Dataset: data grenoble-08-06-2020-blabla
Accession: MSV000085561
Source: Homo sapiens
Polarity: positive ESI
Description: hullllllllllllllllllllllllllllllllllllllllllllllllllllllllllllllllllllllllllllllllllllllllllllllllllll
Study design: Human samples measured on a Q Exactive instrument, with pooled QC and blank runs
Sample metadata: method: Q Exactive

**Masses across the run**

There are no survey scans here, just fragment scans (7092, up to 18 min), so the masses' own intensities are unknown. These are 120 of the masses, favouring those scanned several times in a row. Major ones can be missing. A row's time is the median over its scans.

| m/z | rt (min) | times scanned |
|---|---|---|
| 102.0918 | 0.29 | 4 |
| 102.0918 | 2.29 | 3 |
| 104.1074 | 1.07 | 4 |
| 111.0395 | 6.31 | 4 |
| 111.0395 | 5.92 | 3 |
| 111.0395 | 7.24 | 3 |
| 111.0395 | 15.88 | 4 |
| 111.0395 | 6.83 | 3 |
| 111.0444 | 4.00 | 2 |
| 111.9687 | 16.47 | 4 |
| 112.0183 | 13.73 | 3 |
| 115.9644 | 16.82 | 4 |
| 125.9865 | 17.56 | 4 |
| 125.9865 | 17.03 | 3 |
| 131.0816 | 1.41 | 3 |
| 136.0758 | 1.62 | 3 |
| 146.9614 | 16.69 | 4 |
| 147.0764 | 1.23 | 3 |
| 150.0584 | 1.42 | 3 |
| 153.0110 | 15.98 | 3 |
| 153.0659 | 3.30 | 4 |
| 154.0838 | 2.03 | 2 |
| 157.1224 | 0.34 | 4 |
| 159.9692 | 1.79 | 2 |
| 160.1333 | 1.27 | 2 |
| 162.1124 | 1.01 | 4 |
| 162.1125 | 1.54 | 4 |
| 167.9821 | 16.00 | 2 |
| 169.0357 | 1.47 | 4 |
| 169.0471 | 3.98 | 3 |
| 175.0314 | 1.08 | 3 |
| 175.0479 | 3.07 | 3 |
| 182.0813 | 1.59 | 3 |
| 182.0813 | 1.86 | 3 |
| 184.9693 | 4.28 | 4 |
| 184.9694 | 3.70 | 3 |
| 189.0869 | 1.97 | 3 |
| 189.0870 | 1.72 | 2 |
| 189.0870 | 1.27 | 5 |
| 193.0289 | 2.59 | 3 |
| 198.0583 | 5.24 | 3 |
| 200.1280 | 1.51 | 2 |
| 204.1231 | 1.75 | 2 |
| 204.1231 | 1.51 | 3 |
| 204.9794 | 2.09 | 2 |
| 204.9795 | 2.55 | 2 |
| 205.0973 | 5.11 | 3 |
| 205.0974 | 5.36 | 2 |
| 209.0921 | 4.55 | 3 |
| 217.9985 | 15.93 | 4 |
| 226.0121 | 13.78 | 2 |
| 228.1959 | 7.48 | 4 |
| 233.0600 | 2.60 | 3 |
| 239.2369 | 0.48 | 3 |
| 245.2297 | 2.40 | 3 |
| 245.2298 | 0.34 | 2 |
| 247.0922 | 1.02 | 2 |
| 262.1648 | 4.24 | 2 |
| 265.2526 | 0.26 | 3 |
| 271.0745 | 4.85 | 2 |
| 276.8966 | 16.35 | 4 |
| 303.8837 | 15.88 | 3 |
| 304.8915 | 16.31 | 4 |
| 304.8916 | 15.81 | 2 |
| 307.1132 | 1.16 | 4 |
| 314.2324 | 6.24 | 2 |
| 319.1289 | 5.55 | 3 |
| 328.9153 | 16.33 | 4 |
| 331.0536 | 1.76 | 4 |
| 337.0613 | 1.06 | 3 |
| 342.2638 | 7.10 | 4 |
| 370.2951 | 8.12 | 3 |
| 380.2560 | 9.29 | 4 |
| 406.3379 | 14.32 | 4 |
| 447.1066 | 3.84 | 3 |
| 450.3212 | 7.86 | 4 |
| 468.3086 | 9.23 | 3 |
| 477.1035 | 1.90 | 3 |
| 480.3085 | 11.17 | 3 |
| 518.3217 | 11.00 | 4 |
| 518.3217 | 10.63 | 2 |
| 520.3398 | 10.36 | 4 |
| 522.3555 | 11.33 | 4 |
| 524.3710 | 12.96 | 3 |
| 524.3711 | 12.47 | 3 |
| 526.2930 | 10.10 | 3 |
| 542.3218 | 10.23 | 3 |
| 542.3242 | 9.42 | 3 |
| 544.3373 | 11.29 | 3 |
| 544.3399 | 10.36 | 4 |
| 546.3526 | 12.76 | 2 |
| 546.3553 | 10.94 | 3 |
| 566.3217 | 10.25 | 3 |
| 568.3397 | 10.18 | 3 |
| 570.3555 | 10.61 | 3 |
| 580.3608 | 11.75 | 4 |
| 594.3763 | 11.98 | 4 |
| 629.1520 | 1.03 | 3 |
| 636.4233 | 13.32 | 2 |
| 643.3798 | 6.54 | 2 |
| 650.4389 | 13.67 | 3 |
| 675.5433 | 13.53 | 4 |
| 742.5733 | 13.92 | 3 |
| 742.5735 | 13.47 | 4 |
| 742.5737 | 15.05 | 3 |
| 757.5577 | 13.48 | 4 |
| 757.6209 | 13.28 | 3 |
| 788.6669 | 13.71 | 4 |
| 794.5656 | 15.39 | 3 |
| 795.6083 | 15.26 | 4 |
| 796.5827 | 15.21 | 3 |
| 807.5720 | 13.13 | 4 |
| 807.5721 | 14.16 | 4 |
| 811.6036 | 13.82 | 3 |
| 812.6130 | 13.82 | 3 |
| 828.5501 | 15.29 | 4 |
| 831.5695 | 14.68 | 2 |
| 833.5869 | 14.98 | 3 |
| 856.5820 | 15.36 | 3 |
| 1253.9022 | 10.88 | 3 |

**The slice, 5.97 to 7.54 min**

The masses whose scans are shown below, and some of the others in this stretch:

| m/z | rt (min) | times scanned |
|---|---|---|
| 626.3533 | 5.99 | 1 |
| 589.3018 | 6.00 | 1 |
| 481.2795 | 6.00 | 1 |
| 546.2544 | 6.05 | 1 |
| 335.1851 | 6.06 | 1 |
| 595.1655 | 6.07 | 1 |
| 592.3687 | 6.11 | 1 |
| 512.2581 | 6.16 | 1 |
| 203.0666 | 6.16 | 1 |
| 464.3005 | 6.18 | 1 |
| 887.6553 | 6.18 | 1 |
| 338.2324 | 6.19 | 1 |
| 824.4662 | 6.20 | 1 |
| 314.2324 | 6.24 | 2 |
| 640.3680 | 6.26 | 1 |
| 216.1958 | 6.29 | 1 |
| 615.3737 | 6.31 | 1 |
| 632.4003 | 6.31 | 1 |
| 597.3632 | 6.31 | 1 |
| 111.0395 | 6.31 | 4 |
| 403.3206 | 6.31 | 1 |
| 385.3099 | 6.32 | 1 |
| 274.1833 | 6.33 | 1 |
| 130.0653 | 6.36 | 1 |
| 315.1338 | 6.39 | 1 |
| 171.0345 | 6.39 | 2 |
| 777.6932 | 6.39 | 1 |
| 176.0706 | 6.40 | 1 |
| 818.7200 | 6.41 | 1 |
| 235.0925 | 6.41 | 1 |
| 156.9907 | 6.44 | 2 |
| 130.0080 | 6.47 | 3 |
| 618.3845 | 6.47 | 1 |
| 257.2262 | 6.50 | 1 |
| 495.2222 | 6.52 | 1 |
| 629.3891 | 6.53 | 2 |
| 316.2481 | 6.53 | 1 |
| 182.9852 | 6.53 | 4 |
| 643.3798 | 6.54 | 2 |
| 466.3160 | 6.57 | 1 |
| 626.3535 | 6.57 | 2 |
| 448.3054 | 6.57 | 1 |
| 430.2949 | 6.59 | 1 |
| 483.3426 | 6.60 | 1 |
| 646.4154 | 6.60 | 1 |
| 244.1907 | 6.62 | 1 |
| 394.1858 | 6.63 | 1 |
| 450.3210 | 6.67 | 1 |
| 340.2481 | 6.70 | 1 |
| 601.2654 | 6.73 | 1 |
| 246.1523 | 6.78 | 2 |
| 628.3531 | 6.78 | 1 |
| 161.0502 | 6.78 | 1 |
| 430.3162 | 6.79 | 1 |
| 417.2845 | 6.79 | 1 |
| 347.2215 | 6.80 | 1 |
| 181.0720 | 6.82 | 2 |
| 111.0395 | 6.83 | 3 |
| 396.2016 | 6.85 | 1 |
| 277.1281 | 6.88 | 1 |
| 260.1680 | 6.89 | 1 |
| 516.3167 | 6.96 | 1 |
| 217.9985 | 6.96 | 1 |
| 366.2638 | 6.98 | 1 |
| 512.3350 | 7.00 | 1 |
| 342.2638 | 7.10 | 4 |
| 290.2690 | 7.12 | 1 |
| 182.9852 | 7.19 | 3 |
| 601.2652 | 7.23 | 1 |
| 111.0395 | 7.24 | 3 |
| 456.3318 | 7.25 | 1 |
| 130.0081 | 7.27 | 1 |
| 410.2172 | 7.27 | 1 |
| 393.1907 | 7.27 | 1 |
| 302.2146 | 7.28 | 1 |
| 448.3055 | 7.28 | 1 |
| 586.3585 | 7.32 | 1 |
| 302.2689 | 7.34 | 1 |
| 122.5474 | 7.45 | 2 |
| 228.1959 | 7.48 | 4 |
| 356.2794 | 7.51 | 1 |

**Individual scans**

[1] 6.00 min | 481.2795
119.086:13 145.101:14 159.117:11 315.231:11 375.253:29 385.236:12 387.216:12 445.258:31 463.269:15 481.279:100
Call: Small ions: 119.086 C9H11+. No confident formula. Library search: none.

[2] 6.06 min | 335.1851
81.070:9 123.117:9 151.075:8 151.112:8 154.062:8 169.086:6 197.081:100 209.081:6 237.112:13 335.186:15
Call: The ion is C19H27O5+.
Assigned peaks: 81.070 C6H9+; 123.117 C9H15+; 151.075 C9H11O2+ loss of C10H16O3; 151.112 C10H15O+ loss of C9H12O4; 169.086 C9H13O3+ loss of C10H14O2; 197.081 C10H13O4+ loss of C9H14O; 209.081 C11H13O4+ loss of C8H14O; 335.186 precursor

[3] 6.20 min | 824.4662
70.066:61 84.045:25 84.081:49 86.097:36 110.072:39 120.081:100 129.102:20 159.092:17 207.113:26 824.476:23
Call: Small ions: 129.102 C6H13N2O+, 120.081 C8H10N+, 110.072 C5H8N3+, 86.097 C5H12N+, 84.081 C5H10N+, 84.045 C4H6NO+, 70.066 C4H8N+. Possible markers: 120.081 (phenylalanine immonium), 110.072 (histidine immonium), 86.097 (leucine or isoleucine immonium). No confident formula. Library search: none.

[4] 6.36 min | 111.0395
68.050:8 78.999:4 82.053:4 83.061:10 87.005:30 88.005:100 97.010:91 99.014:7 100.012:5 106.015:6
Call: No confident formula. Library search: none.

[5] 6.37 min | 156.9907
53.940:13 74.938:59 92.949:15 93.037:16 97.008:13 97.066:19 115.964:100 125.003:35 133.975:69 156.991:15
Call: Reads as inorganic or metal-containing ion. This scan alone may not settle the call.

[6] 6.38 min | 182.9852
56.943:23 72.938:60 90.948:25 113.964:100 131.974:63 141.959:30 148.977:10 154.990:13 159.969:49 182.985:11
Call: Reads as inorganic or metal-containing ion.

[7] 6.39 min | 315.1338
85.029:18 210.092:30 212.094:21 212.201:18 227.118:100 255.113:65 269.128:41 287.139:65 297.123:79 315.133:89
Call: C17H19N2O4+; most likely C17H18N2O4 as [M+H]+. No structure assigned.

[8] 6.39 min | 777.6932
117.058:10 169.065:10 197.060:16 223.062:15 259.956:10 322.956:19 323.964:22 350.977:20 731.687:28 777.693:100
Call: The ion is C47H94NaO6+.

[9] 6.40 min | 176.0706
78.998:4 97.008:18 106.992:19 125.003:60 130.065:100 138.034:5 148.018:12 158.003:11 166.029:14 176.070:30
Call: C10H10NO2+; most likely C10H9NO2 as [M+H]+. No structure assigned.

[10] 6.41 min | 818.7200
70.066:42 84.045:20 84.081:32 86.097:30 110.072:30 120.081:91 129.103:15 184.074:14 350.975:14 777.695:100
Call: The ion is C49H97NNaO6+. Another ion of the same compound would help confirm this.
Assigned peaks: 70.066 C4H8N+; 84.045 C4H6NO+; 84.081 C5H10N+; 86.097 C5H12N+; 120.081 C8H10N+

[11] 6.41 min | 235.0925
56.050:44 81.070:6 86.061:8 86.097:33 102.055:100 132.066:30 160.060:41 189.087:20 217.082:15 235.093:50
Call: [M+H]+ of C8H14N2O6; best candidate, uncertain: Ethylenediaminetriacetic acid, O=C(O)CNCCN(CC(=O)O)CC(=O)O. Class: Carboxylic acids and derivatives.
Assigned peaks: 56.050 C3H6N+ loss of C5H9NO6; 81.070 C6H9+ loss of C2H6N2O6; 86.061 C4H8NO+ loss of C4H7NO5; 86.097 C5H12N+ loss of C3H3NO6; 102.055 C4H8NO2+ loss of C4H7NO4; 132.066 C5H10NO3+ loss of C3H5NO3; 160.060 C6H10NO4+ loss of C2H5NO2; 189.087 C7H13N2O4+ loss of CH2O2; 217.082 C8H13N2O5+ loss of H2O; 235.093 precursor
Possible structures for C8H14N2O6 [M+H]+ (probability): Ethylenediaminetriacetic acid, O=C(O)CNCCN(CC(=O)O)CC(=O)O (57%); something else (43%)

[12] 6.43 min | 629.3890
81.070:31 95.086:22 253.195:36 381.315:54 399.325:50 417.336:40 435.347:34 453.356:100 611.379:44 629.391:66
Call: C33H57O11+; most likely C33H56O11 as [M+H]+. No structure assigned.

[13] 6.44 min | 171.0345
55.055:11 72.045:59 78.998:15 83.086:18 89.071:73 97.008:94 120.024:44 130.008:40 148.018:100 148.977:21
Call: No confident formula. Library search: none.

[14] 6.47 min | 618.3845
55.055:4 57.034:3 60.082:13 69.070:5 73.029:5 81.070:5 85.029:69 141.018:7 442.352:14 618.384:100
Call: C31H56NO11+; most likely C31H55NO11 as [M+H]+. No structure assigned. Class: Fatty Acyls.
Assigned peaks: 55.055 C4H7+; 57.034 C3H5O+; 60.082 C3H10N+; 69.070 C5H9+; 73.029 C3H5O2+; 81.070 C6H9+; 85.029 C4H5O2+; 141.018 C6H5O4+; 618.384 precursor

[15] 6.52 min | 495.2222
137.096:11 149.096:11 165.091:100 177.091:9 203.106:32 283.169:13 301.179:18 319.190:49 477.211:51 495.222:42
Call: The ion is C25H35O10+.
Assigned peaks: 137.096 C9H13O+; 149.096 C10H13O+; 165.091 C10H13O2+; 177.091 C11H13O2+; 203.106 C13H15O2+; 495.222 precursor

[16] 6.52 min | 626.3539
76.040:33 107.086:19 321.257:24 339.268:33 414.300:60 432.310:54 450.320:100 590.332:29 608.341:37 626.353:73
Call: Tentatively Glycochenodeoxycholic acid 3-glucuronide, CC(CCC(=O)NCC(=O)O)C1CCC2C3C(O)CC4CC(OC5OC(C(=O)O)C(O)C(O)C5O)CCC4(C)C3CCC12C or a related isomer (C32H51NO11, [M+H]+). Class: Steroids and steroid derivatives.
Assigned peaks: 76.040 C2H6NO2+; 107.086 C8H11+; 626.353 precursor
Possible structures for C32H51NO11 [M+H]+ (probability): Glycochenodeoxycholic acid 3-glucuronide, CC(CCC(=O)NCC(=O)O)C1CCC2C3C(O)CC4CC(OC5OC(C(=O)O)C(O)C(O)C5O)CCC4(C)C3CCC12C (30%); CC(CCC(=O)NCC(=O)O)C1CCC2C3CCC4CC(OC5OC(C(=O)O)C(O)C(O)C5O)CCC4(C)C3CC(O)C12C (in silico) (4%); something else (66%)

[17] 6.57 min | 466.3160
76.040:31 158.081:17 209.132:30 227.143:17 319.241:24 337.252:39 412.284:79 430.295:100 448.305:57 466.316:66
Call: [M+H]+ of glycocholic acid (C26H43NO6); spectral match. CC(CCC(=O)NCC(=O)O)C1CCC2C3C(O)CC4CC(O)CCC4(C)C3CC(O)C12C No standard was run, so an isomer is possible.
Assigned peaks: 76.040 C2H6NO2+; 158.081 C7H12NO3+ (piece *C(C)CCC(=O)NCC(=O)O); 209.132 C16H17+; 227.143 C16H19O+; 412.284 C23H40O6+•; 466.316 precursor

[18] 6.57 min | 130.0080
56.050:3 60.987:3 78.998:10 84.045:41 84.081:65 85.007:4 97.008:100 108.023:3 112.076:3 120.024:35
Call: Likely aluminium adduct ion: AlC3H5NO3+.

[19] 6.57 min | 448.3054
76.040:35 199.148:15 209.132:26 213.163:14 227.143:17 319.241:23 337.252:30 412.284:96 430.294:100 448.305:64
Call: Elutes with scan 17, and the two masses fit one molecule, C26H43NO6, as [M+H]+ there and [M+H-H2O]+ here. So this ion is probably C26H42NO5+.

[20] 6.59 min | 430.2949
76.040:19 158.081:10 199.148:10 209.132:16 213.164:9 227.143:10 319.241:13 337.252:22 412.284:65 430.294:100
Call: Elutes with scan 17, and the two masses fit one molecule, C26H43NO6, as [M+H]+ there and [M+H-2H2O]+ here. The ion is then C26H40NO4+.

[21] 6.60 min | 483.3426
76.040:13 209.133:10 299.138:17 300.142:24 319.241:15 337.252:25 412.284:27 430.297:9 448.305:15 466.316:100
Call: Elutes with scan 17, and the two masses fit one molecule, C26H43NO6, as [M+H]+ there and [M+NH4]+ here. The ion is then C26H47N2O6+.

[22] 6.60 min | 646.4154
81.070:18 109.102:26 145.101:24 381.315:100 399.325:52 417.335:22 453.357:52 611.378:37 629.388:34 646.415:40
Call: Elutes with scan 12, and the two masses fit one molecule, C33H56O11, as [M+H]+ there and [M+NH4]+ here. So this ion is probably C33H60NO11+.

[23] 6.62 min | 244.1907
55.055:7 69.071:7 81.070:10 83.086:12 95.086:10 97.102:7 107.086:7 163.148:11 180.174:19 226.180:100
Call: C13H26NO3+; most likely C13H25NO3 as [M+H]+. No structure assigned.

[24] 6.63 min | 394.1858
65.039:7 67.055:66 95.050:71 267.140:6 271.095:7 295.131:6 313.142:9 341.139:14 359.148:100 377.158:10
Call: C20H28NO7+; most likely C20H24O7 as [M+NH4]+. No structure assigned.
Assigned peaks: 65.039 C5H5+; 67.055 C5H7+; 95.050 C6H7O+; 341.139 C20H21O5+ loss of 2 H2O + NH3

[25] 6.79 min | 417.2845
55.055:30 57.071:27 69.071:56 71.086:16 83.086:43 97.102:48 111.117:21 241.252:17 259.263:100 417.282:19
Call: Best ion formula, uncertain: C22H41O7+.
Assigned peaks: 55.055 C4H7+; 57.071 C4H9+; 69.071 C5H9+; 71.086 C5H11+; 83.086 C6H11+; 97.102 C7H13+; 111.117 C8H15+; 417.282 precursor

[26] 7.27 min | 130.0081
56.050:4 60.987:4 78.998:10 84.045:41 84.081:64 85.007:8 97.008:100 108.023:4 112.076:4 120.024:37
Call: Likely aluminium adduct ion: AlC3H5NO3+.

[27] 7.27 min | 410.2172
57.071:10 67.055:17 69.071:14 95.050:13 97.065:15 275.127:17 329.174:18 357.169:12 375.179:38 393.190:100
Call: C21H32NO7+; most likely C21H28O7 as [M+NH4]+. No structure assigned.

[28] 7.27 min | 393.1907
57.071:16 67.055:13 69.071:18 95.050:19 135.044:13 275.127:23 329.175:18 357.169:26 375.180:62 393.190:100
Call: Comes out with scan 27, and the two masses fit one molecule, C21H28O7, as [M+NH4]+ there and [M+H]+ here. So this ion is probably C21H29O7+.
Assigned peaks: 57.071 C4H9+; 67.055 C5H7+; 69.071 C5H9+; 95.050 C6H7O+; 135.044 C8H7O2+; 329.175 C20H25O4+ loss of CH2O2 + H2O; 393.190 precursor

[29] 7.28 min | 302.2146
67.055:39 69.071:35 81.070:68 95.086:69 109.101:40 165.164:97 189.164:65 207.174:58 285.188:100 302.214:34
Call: Best ion formula, uncertain: C16H32NO2S+.
Assigned peaks: 67.055 C5H7+; 69.071 C5H9+; 81.070 C6H9+; 95.086 C7H11+; 109.101 C8H13+ loss of C8H19NO2S; 165.164 C12H21+ loss of C4H11NO2S; 189.164 C14H21+; 207.174 C14H23O+; 302.214 precursor

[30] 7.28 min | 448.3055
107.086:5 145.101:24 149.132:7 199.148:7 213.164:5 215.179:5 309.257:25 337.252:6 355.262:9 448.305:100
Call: C26H42NO5+; most likely C26H41NO5 as [M+H]+. No structure assigned. Class: Steroids and steroid derivatives.
Assigned peaks: 107.086 C8H11+; 145.101 C11H13+; 149.132 C11H17+; 199.148 C15H19+; 213.164 C16H21+; 448.305 precursor
Possible structures for C26H41NO5 [M+H]+ (probability): CC(CCC(=O)NCC(=O)O)C1CCC2C3CCC4CC(O)CCC4(C)C3CC(=O)C12C (in silico) (14%); CC(CCC(=O)O)C1CCC2C3CCC4CC(NCC(=O)O)CCC4(C)C3CC(=O)C12C (in silico) (3%); something else (83%)

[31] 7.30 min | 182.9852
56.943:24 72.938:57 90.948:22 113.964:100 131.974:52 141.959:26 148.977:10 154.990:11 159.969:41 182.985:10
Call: Reads as inorganic or metal-containing ion.

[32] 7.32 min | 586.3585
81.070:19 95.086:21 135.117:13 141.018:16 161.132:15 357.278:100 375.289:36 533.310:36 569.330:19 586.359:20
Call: The ion is C30H52NO10+.

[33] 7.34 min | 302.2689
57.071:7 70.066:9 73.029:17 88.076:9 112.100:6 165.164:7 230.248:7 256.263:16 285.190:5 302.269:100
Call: Best ion formula, uncertain: C17H36NO3+.
Assigned peaks: 57.071 C4H9+; 70.066 C4H8N+; 73.029 C3H5O2+; 88.076 C4H10NO+; 165.164 C12H21+; 302.269 precursor

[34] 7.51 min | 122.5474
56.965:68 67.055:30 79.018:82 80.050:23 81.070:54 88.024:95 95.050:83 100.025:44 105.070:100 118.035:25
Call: No confident formula. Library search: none.

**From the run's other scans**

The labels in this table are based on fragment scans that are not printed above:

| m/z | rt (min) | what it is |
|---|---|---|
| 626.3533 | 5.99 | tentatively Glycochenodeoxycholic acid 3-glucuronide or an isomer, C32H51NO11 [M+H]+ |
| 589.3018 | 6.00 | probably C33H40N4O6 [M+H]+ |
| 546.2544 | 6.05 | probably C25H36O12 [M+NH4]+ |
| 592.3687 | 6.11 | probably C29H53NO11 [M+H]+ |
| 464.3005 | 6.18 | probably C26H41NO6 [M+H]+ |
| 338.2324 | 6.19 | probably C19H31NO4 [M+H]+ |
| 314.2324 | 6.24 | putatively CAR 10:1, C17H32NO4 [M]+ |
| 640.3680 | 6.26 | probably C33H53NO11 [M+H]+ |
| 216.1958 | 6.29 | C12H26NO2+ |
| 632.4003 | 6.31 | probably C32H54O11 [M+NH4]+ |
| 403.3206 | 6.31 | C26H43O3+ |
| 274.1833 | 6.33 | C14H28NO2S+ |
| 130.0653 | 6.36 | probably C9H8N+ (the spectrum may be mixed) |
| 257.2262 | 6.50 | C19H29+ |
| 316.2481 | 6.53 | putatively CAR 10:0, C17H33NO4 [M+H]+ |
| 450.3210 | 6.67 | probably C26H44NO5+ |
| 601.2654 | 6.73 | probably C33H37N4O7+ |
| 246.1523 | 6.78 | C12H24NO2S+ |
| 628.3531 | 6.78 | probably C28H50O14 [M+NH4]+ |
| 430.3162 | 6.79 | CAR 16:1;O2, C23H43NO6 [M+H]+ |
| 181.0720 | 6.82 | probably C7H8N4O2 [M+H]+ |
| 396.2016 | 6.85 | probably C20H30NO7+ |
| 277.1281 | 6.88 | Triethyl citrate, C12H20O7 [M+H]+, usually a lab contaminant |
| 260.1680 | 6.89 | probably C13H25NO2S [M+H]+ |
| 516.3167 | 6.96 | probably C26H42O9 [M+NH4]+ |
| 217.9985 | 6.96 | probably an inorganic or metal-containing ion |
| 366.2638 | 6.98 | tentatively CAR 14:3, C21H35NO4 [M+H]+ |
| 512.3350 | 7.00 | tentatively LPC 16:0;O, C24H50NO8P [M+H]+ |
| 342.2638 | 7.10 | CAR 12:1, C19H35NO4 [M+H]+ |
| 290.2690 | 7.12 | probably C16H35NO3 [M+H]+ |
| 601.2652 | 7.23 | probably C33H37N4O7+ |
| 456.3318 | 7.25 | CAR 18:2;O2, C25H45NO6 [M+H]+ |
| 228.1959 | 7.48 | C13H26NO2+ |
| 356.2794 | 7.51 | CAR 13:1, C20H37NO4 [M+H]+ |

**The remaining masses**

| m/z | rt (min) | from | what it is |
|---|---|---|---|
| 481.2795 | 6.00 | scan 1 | unknown |
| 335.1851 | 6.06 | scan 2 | C19H27O5+ |
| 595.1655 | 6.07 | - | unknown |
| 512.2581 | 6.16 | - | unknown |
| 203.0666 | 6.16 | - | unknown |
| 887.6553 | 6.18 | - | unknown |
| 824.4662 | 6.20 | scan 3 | unknown |
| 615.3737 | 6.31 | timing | probably [M+H]+ of the molecule that gives 632.4003 (C32H54O11) |
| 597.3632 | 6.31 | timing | probably [M+H-H2O]+ of the molecule that gives 632.4003 (C32H54O11) |
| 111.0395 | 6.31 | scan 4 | unknown |
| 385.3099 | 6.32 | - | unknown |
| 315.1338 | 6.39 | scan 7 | probably C17H18N2O4 [M+H]+ |
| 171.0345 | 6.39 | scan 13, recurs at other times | unknown (perhaps background, or a peak's tail) |
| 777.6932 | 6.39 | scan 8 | probably C47H94NaO6+ |
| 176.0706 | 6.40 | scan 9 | probably C10H9NO2 [M+H]+ |
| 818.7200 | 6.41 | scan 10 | probably C49H97NNaO6+ |
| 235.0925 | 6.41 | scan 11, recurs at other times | tentatively Ethylenediaminetriacetic acid, C8H14N2O6 [M+H]+ (perhaps background, or a peak's tail) |
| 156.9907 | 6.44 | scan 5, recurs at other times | probably an inorganic or metal-containing ion (perhaps background, or a peak's tail) |
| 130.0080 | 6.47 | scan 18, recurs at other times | probably an aluminium adduct ion (perhaps background, or a peak's tail) |
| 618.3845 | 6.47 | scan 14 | probably C31H55NO11 [M+H]+ |
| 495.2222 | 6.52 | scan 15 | C25H35O10+ |
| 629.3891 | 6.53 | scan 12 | probably C33H56O11 [M+H]+ |
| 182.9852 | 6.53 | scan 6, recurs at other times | probably an inorganic or metal-containing ion (perhaps background, or a peak's tail) |
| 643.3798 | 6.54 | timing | probably [M+NH4]+ of the molecule that gives 626.3535 (tentatively Glycochenodeoxycholic acid 3-glucuronide or an isomer) |
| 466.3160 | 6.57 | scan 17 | putatively glycocholic acid, C26H43NO6 [M+H]+ |
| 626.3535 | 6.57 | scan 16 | tentatively Glycochenodeoxycholic acid 3-glucuronide or an isomer, C32H51NO11 [M+H]+ |
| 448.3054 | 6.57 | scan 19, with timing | probably [M+H-H2O]+ of the molecule that gives 466.3160 (putatively glycocholic acid) |
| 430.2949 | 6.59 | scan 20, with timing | probably [M+H-2H2O]+ of the molecule that gives 466.3160 (putatively glycocholic acid) |
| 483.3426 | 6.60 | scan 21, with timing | probably [M+NH4]+ of the molecule that gives 466.3160 (putatively glycocholic acid) |
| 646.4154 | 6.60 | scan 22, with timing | probably [M+NH4]+ of the molecule that gives 629.3891 (C33H56O11) |
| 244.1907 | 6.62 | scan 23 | probably C13H25NO3 [M+H]+ |
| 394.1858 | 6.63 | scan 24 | probably C20H24O7 [M+NH4]+ |
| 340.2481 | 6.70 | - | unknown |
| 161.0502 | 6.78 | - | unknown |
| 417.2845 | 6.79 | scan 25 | tentatively C22H41O7+ |
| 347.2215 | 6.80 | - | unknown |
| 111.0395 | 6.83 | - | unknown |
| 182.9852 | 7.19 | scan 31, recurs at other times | probably an inorganic or metal-containing ion (perhaps background, or a peak's tail) |
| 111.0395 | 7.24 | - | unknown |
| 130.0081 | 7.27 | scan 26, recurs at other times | probably an aluminium adduct ion (perhaps background, or a peak's tail) |
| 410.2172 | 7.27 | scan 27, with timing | probably [M+NH4]+ of the molecule that gives 393.1907 (C21H28O7) |
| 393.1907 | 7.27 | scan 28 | probably C21H28O7 [M+H]+ |
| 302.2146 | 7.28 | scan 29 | tentatively C16H32NO2S+ |
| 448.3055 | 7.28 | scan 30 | probably C26H41NO5 [M+H]+ |
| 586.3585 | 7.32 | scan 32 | probably C30H52NO10+ |
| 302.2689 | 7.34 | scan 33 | tentatively C17H36NO3+ |
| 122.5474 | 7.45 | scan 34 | unknown |

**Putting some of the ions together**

- At 6.31 min, 3 masses probably come from one molecule, C32H54O11: 632.4003 [M+NH4]+, 615.3737 [M+H]+ and 597.3632 [M+H-H2O]+.
- At 6.53 min, 2 masses probably come from one molecule, C33H56O11: 629.3891 [M+H]+ and 646.4154 [M+NH4]+.
- At 6.57 min, 4 masses probably come from one molecule, putatively glycocholic acid (C26H43NO6): 466.3160 [M+H]+, 483.3426 [M+NH4]+, 448.3054 [M+H-H2O]+ and 430.2949 [M+H-2H2O]+.
- At 6.57 min, 2 masses probably come from one molecule, tentatively Glycochenodeoxycholic acid 3-glucuronide or an isomer (C32H51NO11): 626.3535 [M+H]+ and 643.3798 [M+NH4]+.
- At 7.27 min, 2 masses probably come from one molecule, C21H28O7: 393.1907 [M+H]+ and 410.2172 [M+NH4]+.